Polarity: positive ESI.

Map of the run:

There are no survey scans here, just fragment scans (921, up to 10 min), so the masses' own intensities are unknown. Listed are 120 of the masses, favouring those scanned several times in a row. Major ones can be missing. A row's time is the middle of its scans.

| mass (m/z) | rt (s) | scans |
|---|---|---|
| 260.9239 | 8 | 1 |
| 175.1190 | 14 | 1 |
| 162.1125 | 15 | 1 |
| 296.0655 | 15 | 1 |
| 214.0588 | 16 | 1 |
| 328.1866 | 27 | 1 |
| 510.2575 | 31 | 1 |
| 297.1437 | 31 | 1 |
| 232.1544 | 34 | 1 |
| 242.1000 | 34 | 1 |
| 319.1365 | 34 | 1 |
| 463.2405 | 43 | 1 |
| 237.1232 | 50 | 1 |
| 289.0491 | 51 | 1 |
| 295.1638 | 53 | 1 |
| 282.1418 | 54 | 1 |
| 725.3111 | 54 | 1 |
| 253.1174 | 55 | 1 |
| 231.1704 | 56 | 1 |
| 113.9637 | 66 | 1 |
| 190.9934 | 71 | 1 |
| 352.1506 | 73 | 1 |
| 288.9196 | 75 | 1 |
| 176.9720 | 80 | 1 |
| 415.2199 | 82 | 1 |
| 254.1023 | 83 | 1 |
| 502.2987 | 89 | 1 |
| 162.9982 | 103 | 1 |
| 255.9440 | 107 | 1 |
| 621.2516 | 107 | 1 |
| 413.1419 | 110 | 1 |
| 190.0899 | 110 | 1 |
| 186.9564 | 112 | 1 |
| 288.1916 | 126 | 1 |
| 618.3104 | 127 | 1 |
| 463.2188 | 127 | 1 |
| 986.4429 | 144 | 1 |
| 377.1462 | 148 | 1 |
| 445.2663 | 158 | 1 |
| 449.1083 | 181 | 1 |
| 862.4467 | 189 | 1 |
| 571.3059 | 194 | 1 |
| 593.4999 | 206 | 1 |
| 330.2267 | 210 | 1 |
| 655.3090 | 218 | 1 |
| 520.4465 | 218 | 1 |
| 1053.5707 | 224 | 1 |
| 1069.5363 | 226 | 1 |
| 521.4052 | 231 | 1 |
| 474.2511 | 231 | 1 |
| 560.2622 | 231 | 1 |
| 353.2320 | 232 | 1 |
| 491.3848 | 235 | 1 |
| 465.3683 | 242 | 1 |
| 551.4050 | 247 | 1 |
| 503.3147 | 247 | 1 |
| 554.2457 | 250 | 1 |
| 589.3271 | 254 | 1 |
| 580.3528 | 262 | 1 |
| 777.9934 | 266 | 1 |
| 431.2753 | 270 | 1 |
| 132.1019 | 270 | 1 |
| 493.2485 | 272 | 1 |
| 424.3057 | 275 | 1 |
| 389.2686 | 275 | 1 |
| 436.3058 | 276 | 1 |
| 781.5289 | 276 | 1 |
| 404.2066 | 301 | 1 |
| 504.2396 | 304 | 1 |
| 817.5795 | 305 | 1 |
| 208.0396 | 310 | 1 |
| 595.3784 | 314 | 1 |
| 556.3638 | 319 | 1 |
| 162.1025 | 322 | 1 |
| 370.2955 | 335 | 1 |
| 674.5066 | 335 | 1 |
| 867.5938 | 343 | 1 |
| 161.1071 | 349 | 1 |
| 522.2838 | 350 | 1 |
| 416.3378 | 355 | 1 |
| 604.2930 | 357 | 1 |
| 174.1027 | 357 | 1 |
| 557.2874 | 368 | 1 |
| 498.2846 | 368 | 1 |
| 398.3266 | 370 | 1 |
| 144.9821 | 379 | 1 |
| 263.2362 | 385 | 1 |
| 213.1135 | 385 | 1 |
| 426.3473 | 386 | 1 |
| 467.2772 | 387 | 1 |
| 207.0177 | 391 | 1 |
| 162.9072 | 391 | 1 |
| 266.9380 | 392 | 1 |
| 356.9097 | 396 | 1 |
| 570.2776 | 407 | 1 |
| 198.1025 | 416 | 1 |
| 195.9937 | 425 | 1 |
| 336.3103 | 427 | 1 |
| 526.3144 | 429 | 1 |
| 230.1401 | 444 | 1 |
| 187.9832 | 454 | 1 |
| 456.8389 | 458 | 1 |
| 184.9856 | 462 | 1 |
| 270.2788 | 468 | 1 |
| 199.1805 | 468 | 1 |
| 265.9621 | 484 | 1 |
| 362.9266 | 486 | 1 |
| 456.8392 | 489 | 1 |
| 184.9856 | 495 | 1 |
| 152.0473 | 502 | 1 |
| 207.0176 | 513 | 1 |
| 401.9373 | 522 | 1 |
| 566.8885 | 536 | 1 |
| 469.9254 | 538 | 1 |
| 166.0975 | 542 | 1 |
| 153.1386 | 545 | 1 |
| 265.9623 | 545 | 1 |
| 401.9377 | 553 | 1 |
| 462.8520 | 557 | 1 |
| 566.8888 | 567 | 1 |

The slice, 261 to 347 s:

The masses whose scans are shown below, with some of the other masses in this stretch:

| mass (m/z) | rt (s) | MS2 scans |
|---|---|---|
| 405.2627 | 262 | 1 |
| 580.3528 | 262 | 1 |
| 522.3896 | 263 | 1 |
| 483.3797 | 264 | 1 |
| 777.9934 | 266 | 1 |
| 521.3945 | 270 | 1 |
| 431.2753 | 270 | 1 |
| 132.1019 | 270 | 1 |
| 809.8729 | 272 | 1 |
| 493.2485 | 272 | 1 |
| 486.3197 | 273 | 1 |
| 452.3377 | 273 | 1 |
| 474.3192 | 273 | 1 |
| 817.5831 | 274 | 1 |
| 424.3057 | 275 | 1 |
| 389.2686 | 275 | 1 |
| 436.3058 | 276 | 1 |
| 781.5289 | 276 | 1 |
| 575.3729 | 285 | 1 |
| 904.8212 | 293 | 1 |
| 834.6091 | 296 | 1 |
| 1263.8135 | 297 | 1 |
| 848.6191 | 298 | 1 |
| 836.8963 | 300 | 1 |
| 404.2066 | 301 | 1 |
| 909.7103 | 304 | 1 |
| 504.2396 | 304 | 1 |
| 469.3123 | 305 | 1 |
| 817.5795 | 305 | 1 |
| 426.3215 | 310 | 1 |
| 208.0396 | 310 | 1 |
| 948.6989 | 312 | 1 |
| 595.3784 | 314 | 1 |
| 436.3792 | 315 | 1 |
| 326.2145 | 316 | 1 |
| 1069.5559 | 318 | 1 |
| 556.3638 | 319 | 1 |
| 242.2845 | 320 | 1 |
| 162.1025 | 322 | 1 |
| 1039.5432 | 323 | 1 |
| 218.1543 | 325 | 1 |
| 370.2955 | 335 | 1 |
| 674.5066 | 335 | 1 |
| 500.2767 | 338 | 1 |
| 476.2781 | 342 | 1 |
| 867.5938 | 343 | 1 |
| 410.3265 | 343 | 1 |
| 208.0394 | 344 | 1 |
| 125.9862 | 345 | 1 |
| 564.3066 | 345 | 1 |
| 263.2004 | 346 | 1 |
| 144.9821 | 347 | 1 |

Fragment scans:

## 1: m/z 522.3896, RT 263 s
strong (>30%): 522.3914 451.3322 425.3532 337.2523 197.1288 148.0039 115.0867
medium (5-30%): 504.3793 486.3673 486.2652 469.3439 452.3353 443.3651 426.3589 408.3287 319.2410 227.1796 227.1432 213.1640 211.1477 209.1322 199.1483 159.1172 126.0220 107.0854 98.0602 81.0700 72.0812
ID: Likely formula C29H51N3O5 ([M+H]+, ion C29H52N3O5+). Class: Steroids and steroid derivatives.
Peak assignments: m/z 522.3914 C29H52N3O5+ (precursor) | m/z 504.3793 C29H50N3O4+ (H2O lost) | m/z 486.3673 C29H48N3O3+ (2 H2O lost) | m/z 469.3439 C29H45N2O3+ (2 H2O + NH3 lost) | m/z 451.3322 C29H43N2O2+ | m/z 443.3651 C28H47N2O2+ (CH5NO3 lost) | m/z 425.3532 C28H45N2O+ | m/z 227.1796 C17H23+ | m/z 227.1432 C16H19O+ | m/z 213.1640 C16H21+ | m/z 211.1477 C16H19+ | m/z 209.1322 C16H17+ | m/z 199.1483 C15H19+ | m/z 197.1288 C10H17N2O2+ | m/z 159.1172 C12H15+ | m/z 115.0867 C5H11N2O+ | m/z 107.0854 C8H11+ | m/z 98.0602 C5H8NO+ | m/z 81.0700 C6H9+ | m/z 72.0812 C4H10N+
Ranked candidates for C29H51N3O5 [M+H]+: CC(CCC(=O)NCCCCNC(N)=O)C1CCC2C3C(O)C(O)C4CC(O)CCC4(C)C3CCC12C, p=0.16 | CC(CCC(=O)NCCCCNC(N)=O)C1C(O)CC2C3C(O)CC4CC(O)CCC4(C)C3CCC21C (in silico), p=0.04 | not listed, p=0.80

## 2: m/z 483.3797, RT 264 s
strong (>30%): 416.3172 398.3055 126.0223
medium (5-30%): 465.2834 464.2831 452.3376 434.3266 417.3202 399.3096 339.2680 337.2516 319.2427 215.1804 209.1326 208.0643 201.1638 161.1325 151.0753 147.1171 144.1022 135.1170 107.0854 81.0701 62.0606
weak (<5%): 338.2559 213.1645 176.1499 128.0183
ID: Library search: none. Formula: undetermined. Neutral losses: CH5N to 452.3376. Low-mass fragments fit 161.1325 C12H17+, 147.1171 C11H15+, 144.1022 C7H14NO2+, 135.1170 C10H15+, 107.0854 C8H11+, 81.0701 C6H9+, 62.0606 C2H8NO+.

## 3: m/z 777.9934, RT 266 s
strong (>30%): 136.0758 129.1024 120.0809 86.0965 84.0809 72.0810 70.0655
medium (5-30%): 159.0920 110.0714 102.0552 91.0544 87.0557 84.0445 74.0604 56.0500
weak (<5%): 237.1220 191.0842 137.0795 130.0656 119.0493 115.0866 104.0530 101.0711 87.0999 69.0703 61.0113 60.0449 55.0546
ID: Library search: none. Formula: undetermined. Low-mass fragments fit 159.0920 C10H11N2+, 136.0758 C8H10NO+, 129.1024 C6H13N2O+, 120.0809 C8H10N+, 110.0714 C5H8N3+, 102.0552 C4H8NO2+, 91.0544 C7H7+, 87.0557 C3H7N2O+, 86.0965 C5H12N+, 84.0809 C5H10N+, 84.0445 C4H6NO+, 74.0604 C3H8NO+, 72.0810 C4H10N+, 70.0655 C4H8N+, 56.0500 C3H6N+. Often a marker: 136.0758 (tyrosine immonium), 120.0809 (phenylalanine immonium), 110.0714 (histidine immonium); isomers are possible.

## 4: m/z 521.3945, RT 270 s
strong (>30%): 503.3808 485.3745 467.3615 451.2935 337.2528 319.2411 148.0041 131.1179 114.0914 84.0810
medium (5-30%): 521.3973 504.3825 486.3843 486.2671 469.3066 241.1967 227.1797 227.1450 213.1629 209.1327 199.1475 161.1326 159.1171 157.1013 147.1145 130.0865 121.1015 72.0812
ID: Likely formula C30H52N2O5 ([M+H]+, ion C30H53N2O5+). Class: Steroids and steroid derivatives.
Peak assignments: m/z 521.3973 C30H53N2O5+ (precursor) | m/z 485.3745 C30H49N2O3+ (2 H2O lost) | m/z 227.1797 C17H23+ | m/z 213.1629 C16H21+ | m/z 209.1327 C16H17+ | m/z 199.1475 C15H19+ | m/z 161.1326 C12H17+ | m/z 159.1171 C12H15+ | m/z 157.1013 C12H13+ | m/z 131.1179 C6H15N2O+ | m/z 130.0865 C6H12NO2+ | m/z 121.1015 C9H13+ | m/z 114.0914 C6H12NO+ | m/z 84.0810 C5H10N+ | m/z 72.0812 C4H10N+
Ranked candidates for C30H52N2O5 [M+H]+: CCCNC(=O)CCNC(=O)CCC(C)C1CCC2C3C(O)CC4CC(O)CCC4(C)C3CC(O)C12C, p=0.07 | CC(=O)NCCCCNC(=O)CCC(C)C1CCC2C3C(O)C(O)C4CC(O)CCC4(C)C3CCC12C (in silico), p=0.04 | not listed, p=0.89

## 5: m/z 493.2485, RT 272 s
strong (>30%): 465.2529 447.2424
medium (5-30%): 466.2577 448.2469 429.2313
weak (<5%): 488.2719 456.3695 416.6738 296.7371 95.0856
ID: Formula only (level 4): C32H32N2O3, [M+H]+.
Peak assignments: m/z 465.2529 C31H33N2O2+ (CO lost) | m/z 447.2424 C31H31N2O+ (CH2O2 lost) | m/z 429.2313 C31H29N2+ (CH2O2 + H2O lost)

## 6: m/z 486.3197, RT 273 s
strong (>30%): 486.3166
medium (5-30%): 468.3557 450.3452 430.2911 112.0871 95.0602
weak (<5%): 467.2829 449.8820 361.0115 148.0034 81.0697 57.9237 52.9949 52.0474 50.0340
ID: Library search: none. Formula: undetermined. Low-mass fragments fit 112.0871 C5H10N3+, 95.0602 C5H7N2+, 81.0697 C6H9+.

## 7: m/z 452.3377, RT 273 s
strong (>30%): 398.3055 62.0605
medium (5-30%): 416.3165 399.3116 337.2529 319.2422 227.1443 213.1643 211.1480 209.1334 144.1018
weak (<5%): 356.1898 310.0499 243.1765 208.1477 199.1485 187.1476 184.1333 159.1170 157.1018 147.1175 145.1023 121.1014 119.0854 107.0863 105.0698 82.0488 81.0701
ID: Likely formula C26H45NO5 ([M+H]+, ion C26H46NO5+). Class: Steroids and steroid derivatives.
Peak assignments: m/z 416.3165 C26H42NO3+ (2 H2O lost) | m/z 398.3055 C26H40NO2+ (3 H2O lost) | m/z 337.2529 C24H33O+ | m/z 319.2422 C24H31+ | m/z 213.1643 C16H21+ | m/z 211.1480 C16H19+ | m/z 209.1334 C16H17+ | m/z 199.1485 C15H19+ | m/z 144.1018 C7H14NO2+ | m/z 121.1014 C9H13+ | m/z 107.0863 C8H11+ | m/z 105.0698 C8H9+ | m/z 81.0701 C6H9+ | m/z 62.0605 C2H8NO+

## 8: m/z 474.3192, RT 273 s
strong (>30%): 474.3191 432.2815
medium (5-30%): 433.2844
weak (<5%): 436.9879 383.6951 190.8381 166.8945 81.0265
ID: Elutes with scan 7, and the two masses fit one molecule, C26H45NO5, as [M+H]+ there and [M+Na]+ here. So this ion is probably C26H45NNaO5+.

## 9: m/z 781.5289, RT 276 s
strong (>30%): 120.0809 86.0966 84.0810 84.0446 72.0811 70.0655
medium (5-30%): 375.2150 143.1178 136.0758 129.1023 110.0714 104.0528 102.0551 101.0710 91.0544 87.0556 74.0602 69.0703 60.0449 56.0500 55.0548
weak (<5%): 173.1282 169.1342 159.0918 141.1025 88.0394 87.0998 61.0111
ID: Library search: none. Formula: undetermined. Low-mass fragments fit 143.1178 C7H15N2O+, 136.0758 C8H10NO+, 129.1023 C6H13N2O+, 120.0809 C8H10N+, 110.0714 C5H8N3+, 102.0551 C4H8NO2+, 101.0710 C4H9N2O+, 91.0544 C7H7+, 87.0556 C3H7N2O+, 86.0966 C5H12N+, 84.0810 C5H10N+, 84.0446 C4H6NO+, 74.0602 C3H8NO+, 72.0811 C4H10N+, 70.0655 C4H8N+, 69.0703 C5H9+, 60.0449 C2H6NO+, 56.0500 C3H6N+, 55.0548 C4H7+. Often a marker: 136.0758 (tyrosine immonium), 120.0809 (phenylalanine immonium), 86.0966 (leucine or isoleucine immonium); isomers are possible.

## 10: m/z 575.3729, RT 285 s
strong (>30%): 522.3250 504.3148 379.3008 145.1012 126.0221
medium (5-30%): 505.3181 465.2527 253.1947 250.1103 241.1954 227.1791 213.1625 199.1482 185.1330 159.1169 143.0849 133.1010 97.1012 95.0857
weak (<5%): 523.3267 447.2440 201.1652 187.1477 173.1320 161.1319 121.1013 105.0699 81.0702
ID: Level 3: related to the [M+NH4]+ ion of trihydroxycholestanoic acid, CC(CCCC(C)C1CCC2C3C(O)CC4CC(O)CCC4(C)C3CC(O)C12C)C(=O)O, with +C2H5NO2S (+107.0041 Da). Likely C29H51NO7S, observed as [M+NH4]+. Treat the relationship as a lead only.
Peak assignments: m/z 522.3250 C29H48NO5S+ (2 H2O + NH3 lost) | m/z 504.3148 C29H46NO4S+ | m/z 379.3008 C27H39O+ | m/z 253.1947 C19H25+ | m/z 241.1954 C18H25+ | m/z 227.1791 C17H23+ | m/z 199.1482 C15H19+ | m/z 187.1477 C14H19+ | m/z 185.1330 C14H17+ | m/z 173.1320 C13H17+ | m/z 161.1319 C12H17+ | m/z 159.1169 C12H15+ | m/z 145.1012 C11H13+ | m/z 133.1010 C10H13+ | m/z 121.1013 C9H13+ | m/z 105.0699 C8H9+ | m/z 97.1012 C7H13+ | m/z 95.0857 C7H11+ | m/z 81.0702 C6H9+

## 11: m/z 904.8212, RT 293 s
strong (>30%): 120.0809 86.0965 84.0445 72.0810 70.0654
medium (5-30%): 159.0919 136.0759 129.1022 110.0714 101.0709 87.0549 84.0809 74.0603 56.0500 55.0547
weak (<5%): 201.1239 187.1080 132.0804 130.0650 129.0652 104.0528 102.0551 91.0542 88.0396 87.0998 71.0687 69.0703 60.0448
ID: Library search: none. Formula: undetermined. Low-mass fragments fit 159.0919 C10H11N2+, 136.0759 C8H10NO+, 129.1022 C6H13N2O+, 120.0809 C8H10N+, 110.0714 C5H8N3+, 101.0709 C4H9N2O+, 87.0549 C3H7N2O+, 86.0965 C5H12N+, 84.0809 C5H10N+, 84.0445 C4H6NO+, 74.0603 C3H8NO+, 72.0810 C4H10N+, 70.0654 C4H8N+, 56.0500 C3H6N+, 55.0547 C4H7+. Often a marker: 136.0759 (tyrosine immonium), 120.0809 (phenylalanine immonium), 110.0714 (histidine immonium); isomers are possible.

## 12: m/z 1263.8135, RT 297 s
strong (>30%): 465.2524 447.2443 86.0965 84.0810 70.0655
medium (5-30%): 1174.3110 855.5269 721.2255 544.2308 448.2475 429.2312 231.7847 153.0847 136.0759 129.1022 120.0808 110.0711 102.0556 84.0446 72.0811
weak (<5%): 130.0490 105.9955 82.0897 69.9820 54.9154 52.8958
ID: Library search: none. Formula: undetermined. Low-mass fragments fit 136.0759 C8H10NO+, 129.1022 C6H13N2O+, 120.0808 C8H10N+, 110.0711 C5H8N3+, 102.0556 C4H8NO2+, 86.0965 C5H12N+, 84.0810 C5H10N+, 84.0446 C4H6NO+, 72.0811 C4H10N+, 70.0655 C4H8N+. Often a marker: 120.0808 (phenylalanine immonium), 86.0965 (leucine or isoleucine immonium), 84.0810 (lysine or pipecolate immonium); isomers are possible.

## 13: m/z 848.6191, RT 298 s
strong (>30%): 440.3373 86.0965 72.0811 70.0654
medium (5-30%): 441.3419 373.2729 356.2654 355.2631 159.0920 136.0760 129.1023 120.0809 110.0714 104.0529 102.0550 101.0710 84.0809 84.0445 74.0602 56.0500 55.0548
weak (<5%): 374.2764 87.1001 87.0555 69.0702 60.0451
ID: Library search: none. Formula: undetermined. Low-mass fragments fit 159.0920 C10H11N2+, 136.0760 C8H10NO+, 129.1023 C6H13N2O+, 120.0809 C8H10N+, 110.0714 C5H8N3+, 102.0550 C4H8NO2+, 101.0710 C4H9N2O+, 86.0965 C5H12N+, 84.0809 C5H10N+, 84.0445 C4H6NO+, 74.0602 C3H8NO+, 72.0811 C4H10N+, 70.0654 C4H8N+, 56.0500 C3H6N+, 55.0548 C4H7+. Often a marker: 120.0809 (phenylalanine immonium), 86.0965 (leucine or isoleucine immonium), 84.0809 (lysine or pipecolate immonium); isomers are possible.

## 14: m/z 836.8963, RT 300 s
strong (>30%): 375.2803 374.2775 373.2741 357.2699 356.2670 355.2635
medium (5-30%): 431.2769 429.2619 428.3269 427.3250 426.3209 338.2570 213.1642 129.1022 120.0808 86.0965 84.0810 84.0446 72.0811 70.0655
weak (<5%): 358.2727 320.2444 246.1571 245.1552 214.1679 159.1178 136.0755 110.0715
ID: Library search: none. Formula: undetermined. Low-mass fragments fit 129.1022 C6H13N2O+, 120.0808 C8H10N+, 86.0965 C5H12N+, 84.0810 C5H10N+, 84.0446 C4H6NO+, 72.0811 C4H10N+, 70.0655 C4H8N+. Often a marker: 86.0965 (leucine or isoleucine immonium); isomers are possible.

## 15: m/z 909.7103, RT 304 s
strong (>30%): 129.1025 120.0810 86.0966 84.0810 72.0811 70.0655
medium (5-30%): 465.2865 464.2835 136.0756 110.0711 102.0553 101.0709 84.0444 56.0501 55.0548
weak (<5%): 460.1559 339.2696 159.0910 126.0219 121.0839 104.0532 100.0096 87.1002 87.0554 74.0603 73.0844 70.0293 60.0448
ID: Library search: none. Formula: undetermined. Low-mass fragments fit 136.0756 C8H10NO+, 129.1025 C6H13N2O+, 120.0810 C8H10N+, 110.0711 C5H8N3+, 102.0553 C4H8NO2+, 101.0709 C4H9N2O+, 86.0966 C5H12N+, 84.0810 C5H10N+, 84.0444 C4H6NO+, 72.0811 C4H10N+, 70.0655 C4H8N+, 56.0501 C3H6N+, 55.0548 C4H7+. Often a marker: 136.0756 (tyrosine immonium), 120.0810 (phenylalanine immonium), 110.0711 (histidine immonium); isomers are possible.

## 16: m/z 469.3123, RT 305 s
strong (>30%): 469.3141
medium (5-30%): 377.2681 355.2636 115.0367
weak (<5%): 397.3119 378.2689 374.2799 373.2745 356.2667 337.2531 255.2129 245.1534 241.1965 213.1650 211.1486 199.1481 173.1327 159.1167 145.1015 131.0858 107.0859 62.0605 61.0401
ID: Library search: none. Formula: undetermined. Low-mass fragments fit 159.1167 C12H15+, 62.0605 C2H8NO+.

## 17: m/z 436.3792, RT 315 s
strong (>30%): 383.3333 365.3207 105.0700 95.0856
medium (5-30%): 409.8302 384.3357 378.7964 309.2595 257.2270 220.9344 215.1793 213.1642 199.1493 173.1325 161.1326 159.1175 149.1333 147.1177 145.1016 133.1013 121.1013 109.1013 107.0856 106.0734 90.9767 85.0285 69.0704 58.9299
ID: The ion is C27H50NO3+. Class: Steroids and steroid derivatives.
Peak assignments: m/z 365.3207 C27H41+ | m/z 215.1793 C16H23+ | m/z 213.1642 C16H21+ | m/z 173.1325 C13H17+ | m/z 161.1326 C12H17+ | m/z 159.1175 C12H15+ | m/z 149.1333 C11H17+ | m/z 147.1177 C11H15+ | m/z 145.1016 C11H13+ | m/z 133.1013 C10H13+ | m/z 121.1013 C9H13+ | m/z 109.1013 C8H13+ | m/z 107.0856 C8H11+ | m/z 105.0700 C8H9+ | m/z 95.0856 C7H11+ | m/z 85.0285 C4H5O2+ | m/z 69.0704 C5H9+
Ranked candidates for C27H46O3 [M+NH4]+: CC(C)=CCCC(C)C1CCC2C3C(O)CC4CC(O)CCC4(C)C3CC(O)C12C, p=0.16 | not listed, p=0.84

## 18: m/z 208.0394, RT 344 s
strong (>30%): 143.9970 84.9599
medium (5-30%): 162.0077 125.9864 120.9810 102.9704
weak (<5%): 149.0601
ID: Reads as calcium adduct ion (CaC7H10N3O2+).

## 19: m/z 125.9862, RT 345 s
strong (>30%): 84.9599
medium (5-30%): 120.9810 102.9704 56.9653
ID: Reads as calcium adduct ion (CaC3H4NO2+).

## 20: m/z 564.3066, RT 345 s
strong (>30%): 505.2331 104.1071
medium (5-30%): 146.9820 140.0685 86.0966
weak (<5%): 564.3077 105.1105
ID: Tentatively the lipid LPC 20:5 (C28H48NO7P, [M+Na]+).
Peak assignments: m/z 564.3077 C28H48NNaO7P+ (precursor) | m/z 505.2331 C25H39NaO7P+ (C3H9N lost) | m/z 146.9820 C2H5NaO4P+ | m/z 140.0685 C5H11NNaO2+ | m/z 104.1071 C5H14NO+ | m/z 86.0966 C5H12N+

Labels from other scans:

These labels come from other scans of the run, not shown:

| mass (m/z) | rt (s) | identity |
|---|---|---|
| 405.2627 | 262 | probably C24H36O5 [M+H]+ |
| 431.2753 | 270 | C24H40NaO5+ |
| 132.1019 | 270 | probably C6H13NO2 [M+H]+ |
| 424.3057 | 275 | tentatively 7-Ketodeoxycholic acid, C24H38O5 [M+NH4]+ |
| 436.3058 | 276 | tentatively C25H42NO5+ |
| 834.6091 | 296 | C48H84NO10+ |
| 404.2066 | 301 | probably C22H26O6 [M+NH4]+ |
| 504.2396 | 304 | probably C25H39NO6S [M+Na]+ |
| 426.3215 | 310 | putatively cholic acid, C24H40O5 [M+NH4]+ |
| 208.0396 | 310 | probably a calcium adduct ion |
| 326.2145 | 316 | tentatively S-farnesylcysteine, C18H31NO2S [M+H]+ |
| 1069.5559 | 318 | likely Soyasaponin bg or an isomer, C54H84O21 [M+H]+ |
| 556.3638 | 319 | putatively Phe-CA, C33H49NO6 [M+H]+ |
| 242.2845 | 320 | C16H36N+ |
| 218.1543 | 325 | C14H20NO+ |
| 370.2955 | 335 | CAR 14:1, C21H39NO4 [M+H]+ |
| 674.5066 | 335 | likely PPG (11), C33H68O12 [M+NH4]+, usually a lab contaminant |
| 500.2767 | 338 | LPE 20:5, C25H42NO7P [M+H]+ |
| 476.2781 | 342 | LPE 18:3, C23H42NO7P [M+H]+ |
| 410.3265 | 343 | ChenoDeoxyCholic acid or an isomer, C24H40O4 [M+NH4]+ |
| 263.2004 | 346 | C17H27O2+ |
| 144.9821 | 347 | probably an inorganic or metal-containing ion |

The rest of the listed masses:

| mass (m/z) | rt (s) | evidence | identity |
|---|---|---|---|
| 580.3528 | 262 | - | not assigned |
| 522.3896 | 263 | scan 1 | probably C29H51N3O5 [M+H]+ |
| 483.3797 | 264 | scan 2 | not assigned |
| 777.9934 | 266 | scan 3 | not assigned |
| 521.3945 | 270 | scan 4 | probably C30H52N2O5 [M+H]+ |
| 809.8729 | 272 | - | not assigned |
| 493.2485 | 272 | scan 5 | probably C32H32N2O3 [M+H]+ |
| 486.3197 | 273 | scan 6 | not assigned |
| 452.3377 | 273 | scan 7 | probably C26H45NO5 [M+H]+ |
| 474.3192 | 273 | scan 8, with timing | probably [M+Na]+ of the molecule that gives 452.3377 (C26H45NO5) |
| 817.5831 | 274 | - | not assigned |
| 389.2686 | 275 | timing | probably [M+H-H2O]+ of the molecule that gives 424.3057 (tentatively 7-Ketodeoxycholic acid) |
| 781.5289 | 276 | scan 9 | not assigned |
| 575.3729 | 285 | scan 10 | probably C29H51NO7S [M+NH4]+ |
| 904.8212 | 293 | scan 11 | not assigned |
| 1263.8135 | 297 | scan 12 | not assigned |
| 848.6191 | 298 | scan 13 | not assigned |
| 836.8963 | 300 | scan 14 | not assigned |
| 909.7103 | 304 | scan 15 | not assigned |
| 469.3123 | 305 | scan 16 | not assigned |
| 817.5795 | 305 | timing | probably [2M+H]+ of the molecule that gives 426.3215 (putatively cholic acid) |
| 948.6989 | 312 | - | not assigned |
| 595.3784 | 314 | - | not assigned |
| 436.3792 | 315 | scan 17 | C27H50NO3+ |
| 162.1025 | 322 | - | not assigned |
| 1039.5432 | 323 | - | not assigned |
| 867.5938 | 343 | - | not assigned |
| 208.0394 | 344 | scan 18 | probably a calcium adduct ion |
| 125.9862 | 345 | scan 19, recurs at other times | probably a calcium adduct ion (perhaps background, or a peak's tail) |
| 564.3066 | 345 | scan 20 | tentatively LPC 20:5, C28H48NO7P [M+Na]+ |

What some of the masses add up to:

- At 273 s, 2 masses probably come from one molecule, C26H45NO5: 452.3377 [M+H]+ and 474.3192 [M+Na]+.
- At 275 s, 2 masses probably come from one molecule, tentatively 7-Ketodeoxycholic acid (C24H38O5): 424.3057 [M+NH4]+ and 389.2686 [M+H-H2O]+.
- At 310 s, 2 masses probably come from one molecule, putatively cholic acid (C24H40O5): 426.3215 [M+NH4]+ and 817.5795 [2M+H]+.